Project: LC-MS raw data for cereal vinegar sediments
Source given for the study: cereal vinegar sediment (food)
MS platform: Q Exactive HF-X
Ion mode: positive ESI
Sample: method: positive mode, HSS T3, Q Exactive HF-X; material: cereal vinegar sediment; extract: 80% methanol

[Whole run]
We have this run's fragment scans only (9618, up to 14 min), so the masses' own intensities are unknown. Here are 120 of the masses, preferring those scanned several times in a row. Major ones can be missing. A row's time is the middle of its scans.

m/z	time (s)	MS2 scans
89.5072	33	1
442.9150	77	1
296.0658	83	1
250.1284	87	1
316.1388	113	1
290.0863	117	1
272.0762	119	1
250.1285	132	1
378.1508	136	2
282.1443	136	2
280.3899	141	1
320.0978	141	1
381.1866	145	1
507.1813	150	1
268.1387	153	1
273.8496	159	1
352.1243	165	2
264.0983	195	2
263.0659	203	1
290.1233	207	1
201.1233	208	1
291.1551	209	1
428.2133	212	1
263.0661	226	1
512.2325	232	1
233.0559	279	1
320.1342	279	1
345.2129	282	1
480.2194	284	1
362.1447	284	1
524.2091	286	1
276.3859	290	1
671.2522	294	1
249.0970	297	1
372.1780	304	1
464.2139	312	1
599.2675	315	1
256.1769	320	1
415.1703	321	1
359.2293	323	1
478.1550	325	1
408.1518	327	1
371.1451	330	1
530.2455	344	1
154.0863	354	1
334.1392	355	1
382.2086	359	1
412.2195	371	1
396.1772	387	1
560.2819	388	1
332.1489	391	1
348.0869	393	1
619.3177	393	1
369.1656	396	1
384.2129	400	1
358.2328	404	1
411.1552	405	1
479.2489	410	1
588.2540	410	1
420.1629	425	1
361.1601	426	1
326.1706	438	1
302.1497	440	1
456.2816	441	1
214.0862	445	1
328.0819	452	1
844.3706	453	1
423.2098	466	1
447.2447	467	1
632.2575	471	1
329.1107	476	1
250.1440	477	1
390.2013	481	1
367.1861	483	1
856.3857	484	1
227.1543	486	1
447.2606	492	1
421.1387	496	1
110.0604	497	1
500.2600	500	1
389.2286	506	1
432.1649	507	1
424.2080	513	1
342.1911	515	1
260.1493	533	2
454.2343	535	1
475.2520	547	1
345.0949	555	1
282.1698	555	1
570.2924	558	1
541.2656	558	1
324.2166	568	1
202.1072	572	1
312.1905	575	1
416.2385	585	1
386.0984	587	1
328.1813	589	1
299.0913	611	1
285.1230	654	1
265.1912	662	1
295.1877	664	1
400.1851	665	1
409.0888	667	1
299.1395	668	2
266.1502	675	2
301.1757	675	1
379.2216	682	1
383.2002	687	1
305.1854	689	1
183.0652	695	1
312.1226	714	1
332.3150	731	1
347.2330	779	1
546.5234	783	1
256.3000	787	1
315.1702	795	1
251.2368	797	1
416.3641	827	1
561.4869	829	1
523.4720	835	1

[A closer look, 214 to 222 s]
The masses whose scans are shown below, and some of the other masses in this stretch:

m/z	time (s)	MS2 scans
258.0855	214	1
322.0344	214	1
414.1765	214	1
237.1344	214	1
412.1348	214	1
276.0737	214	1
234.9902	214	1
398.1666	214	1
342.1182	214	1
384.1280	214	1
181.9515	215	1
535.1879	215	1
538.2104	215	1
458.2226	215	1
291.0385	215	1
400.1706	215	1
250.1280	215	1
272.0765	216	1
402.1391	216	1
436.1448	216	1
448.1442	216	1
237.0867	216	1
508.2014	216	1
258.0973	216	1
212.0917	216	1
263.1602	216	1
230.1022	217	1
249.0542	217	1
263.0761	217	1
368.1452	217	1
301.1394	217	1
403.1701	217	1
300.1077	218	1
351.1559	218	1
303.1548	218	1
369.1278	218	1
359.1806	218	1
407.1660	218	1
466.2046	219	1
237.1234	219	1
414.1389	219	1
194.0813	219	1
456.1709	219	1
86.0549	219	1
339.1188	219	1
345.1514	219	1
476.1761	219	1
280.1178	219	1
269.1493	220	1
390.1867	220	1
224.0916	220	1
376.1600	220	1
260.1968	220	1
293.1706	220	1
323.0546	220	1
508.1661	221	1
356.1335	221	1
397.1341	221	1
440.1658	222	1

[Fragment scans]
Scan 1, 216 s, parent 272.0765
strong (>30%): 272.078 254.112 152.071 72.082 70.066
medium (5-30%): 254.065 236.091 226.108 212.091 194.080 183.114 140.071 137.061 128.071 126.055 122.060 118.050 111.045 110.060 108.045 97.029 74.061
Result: By mass alone: 152.071 C8H10NO2+, 140.071 C7H10NO2+, 137.061 C8H9O2+, 128.071 C6H10NO2+, 126.055 C6H8NO2+, 122.060 C7H8NO+, 118.050 C4H8NO3+, 111.045 C6H7O2+, 110.060 C6H8NO+, 108.045 C6H6NO+, 97.029 C5H5O2+, 74.061 C3H8NO+, 72.082 C4H10N+, 70.066 C4H8N+.

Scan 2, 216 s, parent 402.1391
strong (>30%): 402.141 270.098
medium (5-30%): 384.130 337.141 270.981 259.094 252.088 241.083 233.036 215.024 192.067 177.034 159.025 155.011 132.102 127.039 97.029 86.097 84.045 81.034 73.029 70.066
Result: Mass differences fit H2O to 384.130, C5H8O4 to 270.098. By mass alone: 132.102 C6H14NO2+, 127.039 C6H7O3+, 97.029 C5H5O2+, 86.097 C5H12N+, 84.045 C4H6NO+, 81.034 C5H5O+, 73.029 C3H5O2+, 70.066 C4H8N+.

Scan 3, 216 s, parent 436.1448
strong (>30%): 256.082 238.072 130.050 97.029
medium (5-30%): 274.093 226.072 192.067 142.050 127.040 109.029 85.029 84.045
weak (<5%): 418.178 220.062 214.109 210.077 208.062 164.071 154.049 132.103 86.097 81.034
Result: Ion formula C17H26NO12+; adduct and structure open. Estimated probability 0.94.
Peaks:
84.045: C4H6NO+
85.029: C4H5O2+
97.029: C5H5O2+
109.029: C6H5O2+
127.040: C6H7O3+
130.050: C5H8NO3+
142.050: C6H8NO3+
192.067: C10H10NO3+
226.072: C10H12NO5+
238.072: C11H12NO5+
256.082: C11H14NO6+
274.093: C11H16NO7+

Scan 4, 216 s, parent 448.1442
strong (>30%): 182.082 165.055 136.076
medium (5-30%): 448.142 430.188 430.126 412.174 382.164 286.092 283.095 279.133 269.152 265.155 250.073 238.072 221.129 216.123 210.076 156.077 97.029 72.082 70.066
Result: Mass differences fit C6H10O5 to 286.092. By mass alone: 156.077 C6H10N3O2+, 136.076 C8H10NO+, 97.029 C5H5O2+, 72.082 C4H10N+, 70.066 C4H8N+.

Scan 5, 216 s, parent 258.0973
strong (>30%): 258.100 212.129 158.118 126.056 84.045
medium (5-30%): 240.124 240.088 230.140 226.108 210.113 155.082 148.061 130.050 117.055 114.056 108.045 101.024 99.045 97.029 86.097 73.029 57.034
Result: Ion C11H16NO6+, likely [M+H]+ of C11H15NO6; structure open. Estimated probability 0.96.
Peaks:
57.034: C3H5O+
73.029: C3H5O2+
84.045: C4H6NO+
86.097: C5H12N+
97.029: C5H5O2+
99.045: C5H7O2+
101.024: C4H5O3+
108.045: C6H6NO+
114.056: C5H8NO2+
117.055: C5H9O3+
126.056: C6H8NO2+
130.050: C5H8NO3+
148.061: C5H10NO4+
158.118: C8H16NO2+ (loss of C3O4)
240.088: C11H14NO5+ (loss of H2O)
258.100: C11H16NO6+ precursor

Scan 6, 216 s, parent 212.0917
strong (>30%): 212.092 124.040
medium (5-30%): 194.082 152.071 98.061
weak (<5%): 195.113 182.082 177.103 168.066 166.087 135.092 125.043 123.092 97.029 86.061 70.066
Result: Ion formula C10H14NO4+; adduct and structure open. Estimated probability 1.00.
Peaks:
98.061: C5H8NO+
124.040: C6H6NO2+ (loss of C4H8O2)
152.071: C8H10NO2+ (loss of C2H4O2)
194.082: C10H12NO3+ (loss of H2O)
212.092: C10H14NO4+ precursor

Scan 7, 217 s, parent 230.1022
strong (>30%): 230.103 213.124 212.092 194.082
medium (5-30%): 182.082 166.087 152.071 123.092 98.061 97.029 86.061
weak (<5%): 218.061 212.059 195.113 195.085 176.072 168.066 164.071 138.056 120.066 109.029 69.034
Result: Ion formula C10H16NO5+; adduct and structure open. Estimated probability 1.00.
Peaks:
86.061: C4H8NO+
97.029: C5H5O2+
98.061: C5H8NO+
109.029: C6H5O2+
138.056: C7H8NO2+ (loss of C3H8O3)
152.071: C8H10NO2+ (loss of C2H6O3)
166.087: C9H12NO2+ (loss of CH2O2 + H2O)
182.082: C9H12NO3+ (loss of CH4O2)
194.082: C10H12NO3+ (loss of 2 H2O)
212.092: C10H14NO4+ (loss of H2O)
230.103: C10H16NO5+ precursor
Ranked candidates for C10H17NO6 [M+H-H2O]+:
1-[(2,3,4,5-tetrahydroxyoxan-2-yl)methyl]pyrrolidin-2-one, O=C1CCCN1CC1(O)OCC(O)C(O)C1O, p=19%
O=C1CCCN1CC1(O)OC(CO)C(O)C1O (in silico), p=8%
none of these, p=73%

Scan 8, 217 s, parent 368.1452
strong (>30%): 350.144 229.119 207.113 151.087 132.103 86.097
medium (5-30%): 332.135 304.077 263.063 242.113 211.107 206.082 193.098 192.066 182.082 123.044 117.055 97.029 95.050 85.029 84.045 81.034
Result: Candidate ion formulas, none certain: C16H22N3O7+ 0.87. If right, neutral C16H21N3O7, [M+H]+. If C16H22N3O7+: fragments: 229.119 C10H17N2O4+, 207.113 C11H15N2O2+, 206.082 C11H12NO3+, 193.098 C10H13N2O2+, 192.066 C10H10NO3+, 182.082 C9H12NO3+, 151.087 C8H11N2O+, 132.103 C6H14NO2+, 123.044 C7H7O2+, 117.055 C5H9O3+, 97.029 C5H5O2+, 95.050 C6H7O+, 86.097 C5H12N+, 85.029 C4H5O2+, 84.045 C4H6NO+, 81.034 C5H5O+.

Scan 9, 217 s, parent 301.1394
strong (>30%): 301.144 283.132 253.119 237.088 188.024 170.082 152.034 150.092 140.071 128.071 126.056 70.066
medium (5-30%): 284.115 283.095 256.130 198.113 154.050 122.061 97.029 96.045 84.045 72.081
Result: Ion formula C13H21N2O6+; adduct and structure open. Estimated probability 0.98.
Peaks:
70.066: C4H8N+
72.081: C4H10N+
84.045: C4H6NO+
96.045: C5H6NO+
97.029: C5H5O2+
122.061: C7H8NO+
126.056: C6H8NO2+
128.071: C6H10NO2+
140.071: C7H10NO2+
150.092: C9H12NO+
152.034: C7H6NO3+
154.050: C7H8NO3+
170.082: C8H12NO3+
198.113: C10H16NO3+
237.088: C11H13N2O4+
253.119: C12H17N2O4+ (loss of CH4O2)
284.115: C13H18NO6+ (loss of NH3)
301.144: C13H21N2O6+ precursor

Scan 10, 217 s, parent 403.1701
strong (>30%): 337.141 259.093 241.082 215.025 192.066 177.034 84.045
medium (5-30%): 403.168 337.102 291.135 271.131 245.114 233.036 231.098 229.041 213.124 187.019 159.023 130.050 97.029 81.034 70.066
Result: By mass alone: 130.050 C5H8NO3+, 97.029 C5H5O2+, 84.045 C4H6NO+, 81.034 C5H5O+, 70.066 C4H8N+. Candidate ion formulas, none certain: C17H27N2O9+ 0.18.

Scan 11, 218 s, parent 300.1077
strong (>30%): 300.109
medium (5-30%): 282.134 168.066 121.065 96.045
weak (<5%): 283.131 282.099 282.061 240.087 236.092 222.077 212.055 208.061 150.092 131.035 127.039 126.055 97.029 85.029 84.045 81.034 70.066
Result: Ion formula C13H18NO7+; adduct and structure open. Estimated probability 1.00.
Peaks:
70.066: C4H8N+
81.034: C5H5O+
84.045: C4H6NO+
85.029: C4H5O2+
96.045: C5H6NO+
97.029: C5H5O2+
121.065: C8H9O+
126.055: C6H8NO2+
127.039: C6H7O3+
131.035: C5H7O4+
150.092: C9H12NO+
168.066: C8H10NO3+
208.061: C10H10NO4+ (loss of C3H8O3)
212.055: C9H10NO5+ (loss of C4H8O2)
222.077: C11H12NO4+ (loss of C2H6O3)
236.092: C12H14NO4+ (loss of CH2O2 + H2O)
282.099: C13H16NO6+ (loss of H2O)
300.109: C13H18NO7+ precursor

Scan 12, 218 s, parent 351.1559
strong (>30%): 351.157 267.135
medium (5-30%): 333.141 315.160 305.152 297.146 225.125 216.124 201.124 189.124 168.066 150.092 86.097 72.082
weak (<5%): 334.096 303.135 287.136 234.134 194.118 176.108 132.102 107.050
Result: Mass differences fit CH2O2 to 305.152. Candidate ion formulas, none certain: C17H23N2O6+ 0.58. If right, neutral C17H22N2O6, [M+H]+. If C17H23N2O6+: fragment formulas: 305.152 C16H21N2O4+, 303.135 C16H19N2O4+, 297.146 C14H21N2O5+, 267.135 C13H19N2O4+, 225.125 C11H17N2O3+, 216.124 C10H18NO4+, 201.124 C9H17N2O3+, 194.118 C11H16NO2+, 189.124 C8H17N2O3+, 176.108 C11H14NO+, 168.066 C8H10NO3+, 150.092 C9H12NO+, 132.102 C6H14NO2+, 107.050 C7H7O+, 86.097 C5H12N+, 72.082 C4H10N+.

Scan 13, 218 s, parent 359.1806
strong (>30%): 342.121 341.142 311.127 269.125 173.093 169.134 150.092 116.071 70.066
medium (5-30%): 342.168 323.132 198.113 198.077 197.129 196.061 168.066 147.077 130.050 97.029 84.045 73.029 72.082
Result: Mass differences fit C6H10O5 to 197.129. By mass alone: 173.093 C7H13N2O3+, 169.134 C9H17N2O+, 150.092 C9H12NO+, 147.077 C5H11N2O3+, 130.050 C5H8NO3+, 116.071 C5H10NO2+, 97.029 C5H5O2+, 84.045 C4H6NO+, 73.029 C3H5O2+, 72.082 C4H10N+, 70.066 C4H8N+. Candidate ion formulas, none certain: C16H27N2O7+ 0.10.

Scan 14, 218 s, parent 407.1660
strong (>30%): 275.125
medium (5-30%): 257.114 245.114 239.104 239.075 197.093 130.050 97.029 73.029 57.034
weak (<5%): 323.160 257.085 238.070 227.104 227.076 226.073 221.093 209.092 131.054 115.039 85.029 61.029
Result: Ion C16H27N2O10+, likely [M+H]+ of C16H26N2O10; structure open. Estimated probability 0.98.
Peaks:
57.034: C3H5O+
73.029: C3H5O2+
97.029: C5H5O2+
130.050: C5H8NO3+
197.093: C9H13N2O3+
239.104: C11H15N2O4+
245.114: C10H17N2O5+
257.114: C11H17N2O5+
275.125: C11H19N2O6+

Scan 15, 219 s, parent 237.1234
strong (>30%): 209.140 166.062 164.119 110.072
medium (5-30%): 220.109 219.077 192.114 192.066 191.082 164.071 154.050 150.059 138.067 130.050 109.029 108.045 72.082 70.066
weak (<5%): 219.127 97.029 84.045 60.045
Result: Best ion formula, uncertain: C12H17N2O3+. This ion alone may not settle the call.

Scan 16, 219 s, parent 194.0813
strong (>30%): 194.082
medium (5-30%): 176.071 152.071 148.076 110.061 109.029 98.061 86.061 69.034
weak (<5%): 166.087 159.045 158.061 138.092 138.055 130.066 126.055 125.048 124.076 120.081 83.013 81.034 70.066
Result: Ion formula C10H12NO3+; adduct and structure open. Possibly formed in the source. Estimated probability 1.00.
Peaks:
69.034: C4H5O+
81.034: C5H5O+
83.013: C4H3O2+
86.061: C4H8NO+
98.061: C5H8NO+ (loss of C5H4O2)
109.029: C6H5O2+ (loss of C4H7NO)
110.061: C6H8NO+ (loss of C4H4O2)
126.055: C6H8NO2+ (loss of C4H4O)
130.066: C9H8N+ (loss of CH2O2 + H2O)
138.055: C7H8NO2+ (loss of C3H4O)
138.092: C8H12NO+ (loss of C2O2)
148.076: C9H10NO+ (loss of CH2O2)
152.071: C8H10NO2+ (loss of C2H2O)
158.061: C10H8NO+ (loss of 2 H2O)
159.045: C10H7O2+ (loss of H2O + NH3)
166.087: C9H12NO2+ (loss of CO)
176.071: C10H10NO2+ (loss of H2O)
194.082: C10H12NO3+ precursor

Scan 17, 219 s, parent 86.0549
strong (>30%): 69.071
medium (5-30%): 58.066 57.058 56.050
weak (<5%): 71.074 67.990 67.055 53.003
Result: No annotation.

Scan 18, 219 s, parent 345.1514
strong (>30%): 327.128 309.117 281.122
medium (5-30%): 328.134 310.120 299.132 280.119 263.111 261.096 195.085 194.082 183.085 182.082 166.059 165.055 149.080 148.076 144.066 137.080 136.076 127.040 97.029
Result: By mass alone: 144.066 C6H10NO3+, 136.076 C8H10NO+, 127.040 C6H7O3+, 97.029 C5H5O2+.

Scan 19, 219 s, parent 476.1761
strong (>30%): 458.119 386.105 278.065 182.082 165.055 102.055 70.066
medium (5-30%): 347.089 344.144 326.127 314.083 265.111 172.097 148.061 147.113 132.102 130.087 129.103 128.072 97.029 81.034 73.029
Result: Best ion formula, uncertain: C20H30NO12+. Estimated probability 0.66.
Peaks:
73.029: C3H5O2+
81.034: C5H5O+
97.029: C5H5O2+
165.055: C9H9O3+
172.097: C8H14NO3+
182.082: C9H12NO3+
265.111: C17H15NO2+•
278.065: C10H14O9+•

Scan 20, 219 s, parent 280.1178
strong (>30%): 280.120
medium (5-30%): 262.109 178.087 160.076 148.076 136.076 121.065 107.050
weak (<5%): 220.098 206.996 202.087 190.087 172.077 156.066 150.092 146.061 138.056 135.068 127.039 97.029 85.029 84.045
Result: Ion formula C14H18NO5+; adduct and structure open. Estimated probability 1.00.
Peaks:
84.045: C4H6NO+
85.029: C4H5O2+
97.029: C5H5O2+
107.050: C7H7O+
121.065: C8H9O+
127.039: C6H7O3+
136.076: C8H10NO+
138.056: C7H8NO2+
146.061: C9H8NO+
148.076: C9H10NO+
150.092: C9H12NO+
156.066: C7H10NO3+
160.076: C10H10NO+
172.077: C11H10NO+
178.087: C10H12NO2+
190.087: C11H12NO2+ (loss of C3H6O3)
202.087: C12H12NO2+ (loss of C2H6O3)
220.098: C12H14NO3+ (loss of C2H4O2)
262.109: C14H16NO4+ (loss of H2O)
280.120: C14H18NO5+ precursor

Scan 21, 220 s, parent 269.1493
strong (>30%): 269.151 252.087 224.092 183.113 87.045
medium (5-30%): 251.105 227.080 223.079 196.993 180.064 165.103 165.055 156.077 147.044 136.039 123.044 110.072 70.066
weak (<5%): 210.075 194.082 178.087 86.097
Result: Best ion formula, uncertain: C13H21N2O4+. Estimated probability 0.56.
Peaks:
70.066: C4H8N+
86.097: C5H12N+
87.045: C4H7O2+
123.044: C7H7O2+
136.039: C7H6NO2+
147.044: C9H7O2+
165.055: C9H9O3+
165.103: C9H13N2O+
178.087: C10H12NO2+ (loss of C3H9NO2)
183.113: C9H15N2O2+ (loss of C4H6O2)
194.082: C10H12NO3+ (loss of C3H9NO)
224.092: C11H14NO4+ (loss of C2H7N)
269.151: C13H21N2O4+ precursor

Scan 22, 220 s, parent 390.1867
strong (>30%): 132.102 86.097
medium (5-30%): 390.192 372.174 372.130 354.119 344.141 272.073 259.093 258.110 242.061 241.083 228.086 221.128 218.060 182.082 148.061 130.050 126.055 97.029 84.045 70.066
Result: Best ion formula, uncertain: C16H28N3O8+. Estimated probability 0.56.
Peaks:
70.066: C4H8N+
84.045: C4H6NO+
86.097: C5H12N+
97.029: C5H5O2+
126.055: C6H8NO2+
130.050: C5H8NO3+
132.102: C6H14NO2+
148.061: C5H10NO4+
182.082: C9H12NO3+
241.083: C10H13N2O5+
258.110: C10H16N3O5+
259.093: C10H15N2O6+
390.192: C16H28N3O8+ precursor

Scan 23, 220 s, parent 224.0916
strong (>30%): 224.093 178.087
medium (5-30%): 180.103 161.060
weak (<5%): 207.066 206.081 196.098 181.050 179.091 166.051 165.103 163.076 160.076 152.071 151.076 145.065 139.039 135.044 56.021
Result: Ion formula C11H14NO4+; adduct and structure open. Estimated probability 1.00.
Peaks:
152.071: C8H10NO2+ (loss of C3H4O2)
161.060: C10H9O2+ (loss of CH5NO2)
178.087: C10H12NO2+ (loss of CH2O2)
180.103: C10H14NO2+ (loss of CO2)
181.050: C9H9O4+ (loss of C2H5N)
224.093: C11H14NO4+ precursor

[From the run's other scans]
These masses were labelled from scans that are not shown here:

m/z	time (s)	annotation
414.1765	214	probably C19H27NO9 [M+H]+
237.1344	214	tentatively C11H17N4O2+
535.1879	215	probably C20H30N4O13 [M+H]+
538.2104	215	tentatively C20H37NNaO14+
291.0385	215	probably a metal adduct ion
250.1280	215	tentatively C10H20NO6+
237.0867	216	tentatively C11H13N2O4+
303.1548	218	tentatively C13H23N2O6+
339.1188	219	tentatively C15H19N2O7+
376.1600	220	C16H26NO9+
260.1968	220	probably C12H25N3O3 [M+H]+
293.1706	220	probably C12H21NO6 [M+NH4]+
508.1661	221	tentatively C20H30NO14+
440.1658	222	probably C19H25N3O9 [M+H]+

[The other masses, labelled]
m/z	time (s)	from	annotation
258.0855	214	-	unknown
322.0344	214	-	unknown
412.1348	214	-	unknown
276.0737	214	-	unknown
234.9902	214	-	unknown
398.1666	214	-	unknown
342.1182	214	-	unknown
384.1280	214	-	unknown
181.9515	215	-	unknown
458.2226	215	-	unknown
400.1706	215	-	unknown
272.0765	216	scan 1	unknown
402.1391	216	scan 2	unknown
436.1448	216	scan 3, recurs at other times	C17H26NO12+ (perhaps background, or a peak's tail)
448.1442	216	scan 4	unknown
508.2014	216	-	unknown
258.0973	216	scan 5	probably C11H15NO6 [M+H]+
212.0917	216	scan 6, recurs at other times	C10H14NO4+ (perhaps background, or a peak's tail)
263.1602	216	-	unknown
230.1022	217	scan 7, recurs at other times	C10H16NO5+ (perhaps background, or a peak's tail)
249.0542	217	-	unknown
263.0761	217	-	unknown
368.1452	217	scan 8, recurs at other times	unknown (perhaps background, or a peak's tail)
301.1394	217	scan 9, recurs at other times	C13H21N2O6+ (perhaps background, or a peak's tail)
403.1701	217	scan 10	unknown
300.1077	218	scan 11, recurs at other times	C13H18NO7+ (perhaps background, or a peak's tail)
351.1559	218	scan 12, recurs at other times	unknown (perhaps background, or a peak's tail)
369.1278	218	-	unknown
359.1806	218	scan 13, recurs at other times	unknown (perhaps background, or a peak's tail)
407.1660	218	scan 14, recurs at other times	probably C16H26N2O10 [M+H]+ (perhaps background, or a peak's tail)
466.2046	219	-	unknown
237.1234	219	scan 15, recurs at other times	tentatively C12H17N2O3+ (perhaps background, or a peak's tail)
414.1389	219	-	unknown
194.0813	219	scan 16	C10H12NO3+
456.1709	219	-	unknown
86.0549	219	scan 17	unknown
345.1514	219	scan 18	unknown
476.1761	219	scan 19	tentatively C20H30NO12+
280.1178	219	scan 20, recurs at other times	C14H18NO5+ (perhaps background, or a peak's tail)
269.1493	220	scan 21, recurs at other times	tentatively C13H21N2O4+ (perhaps background, or a peak's tail)
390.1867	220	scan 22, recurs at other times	tentatively C16H28N3O8+ (perhaps background, or a peak's tail)
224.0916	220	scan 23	C11H14NO4+
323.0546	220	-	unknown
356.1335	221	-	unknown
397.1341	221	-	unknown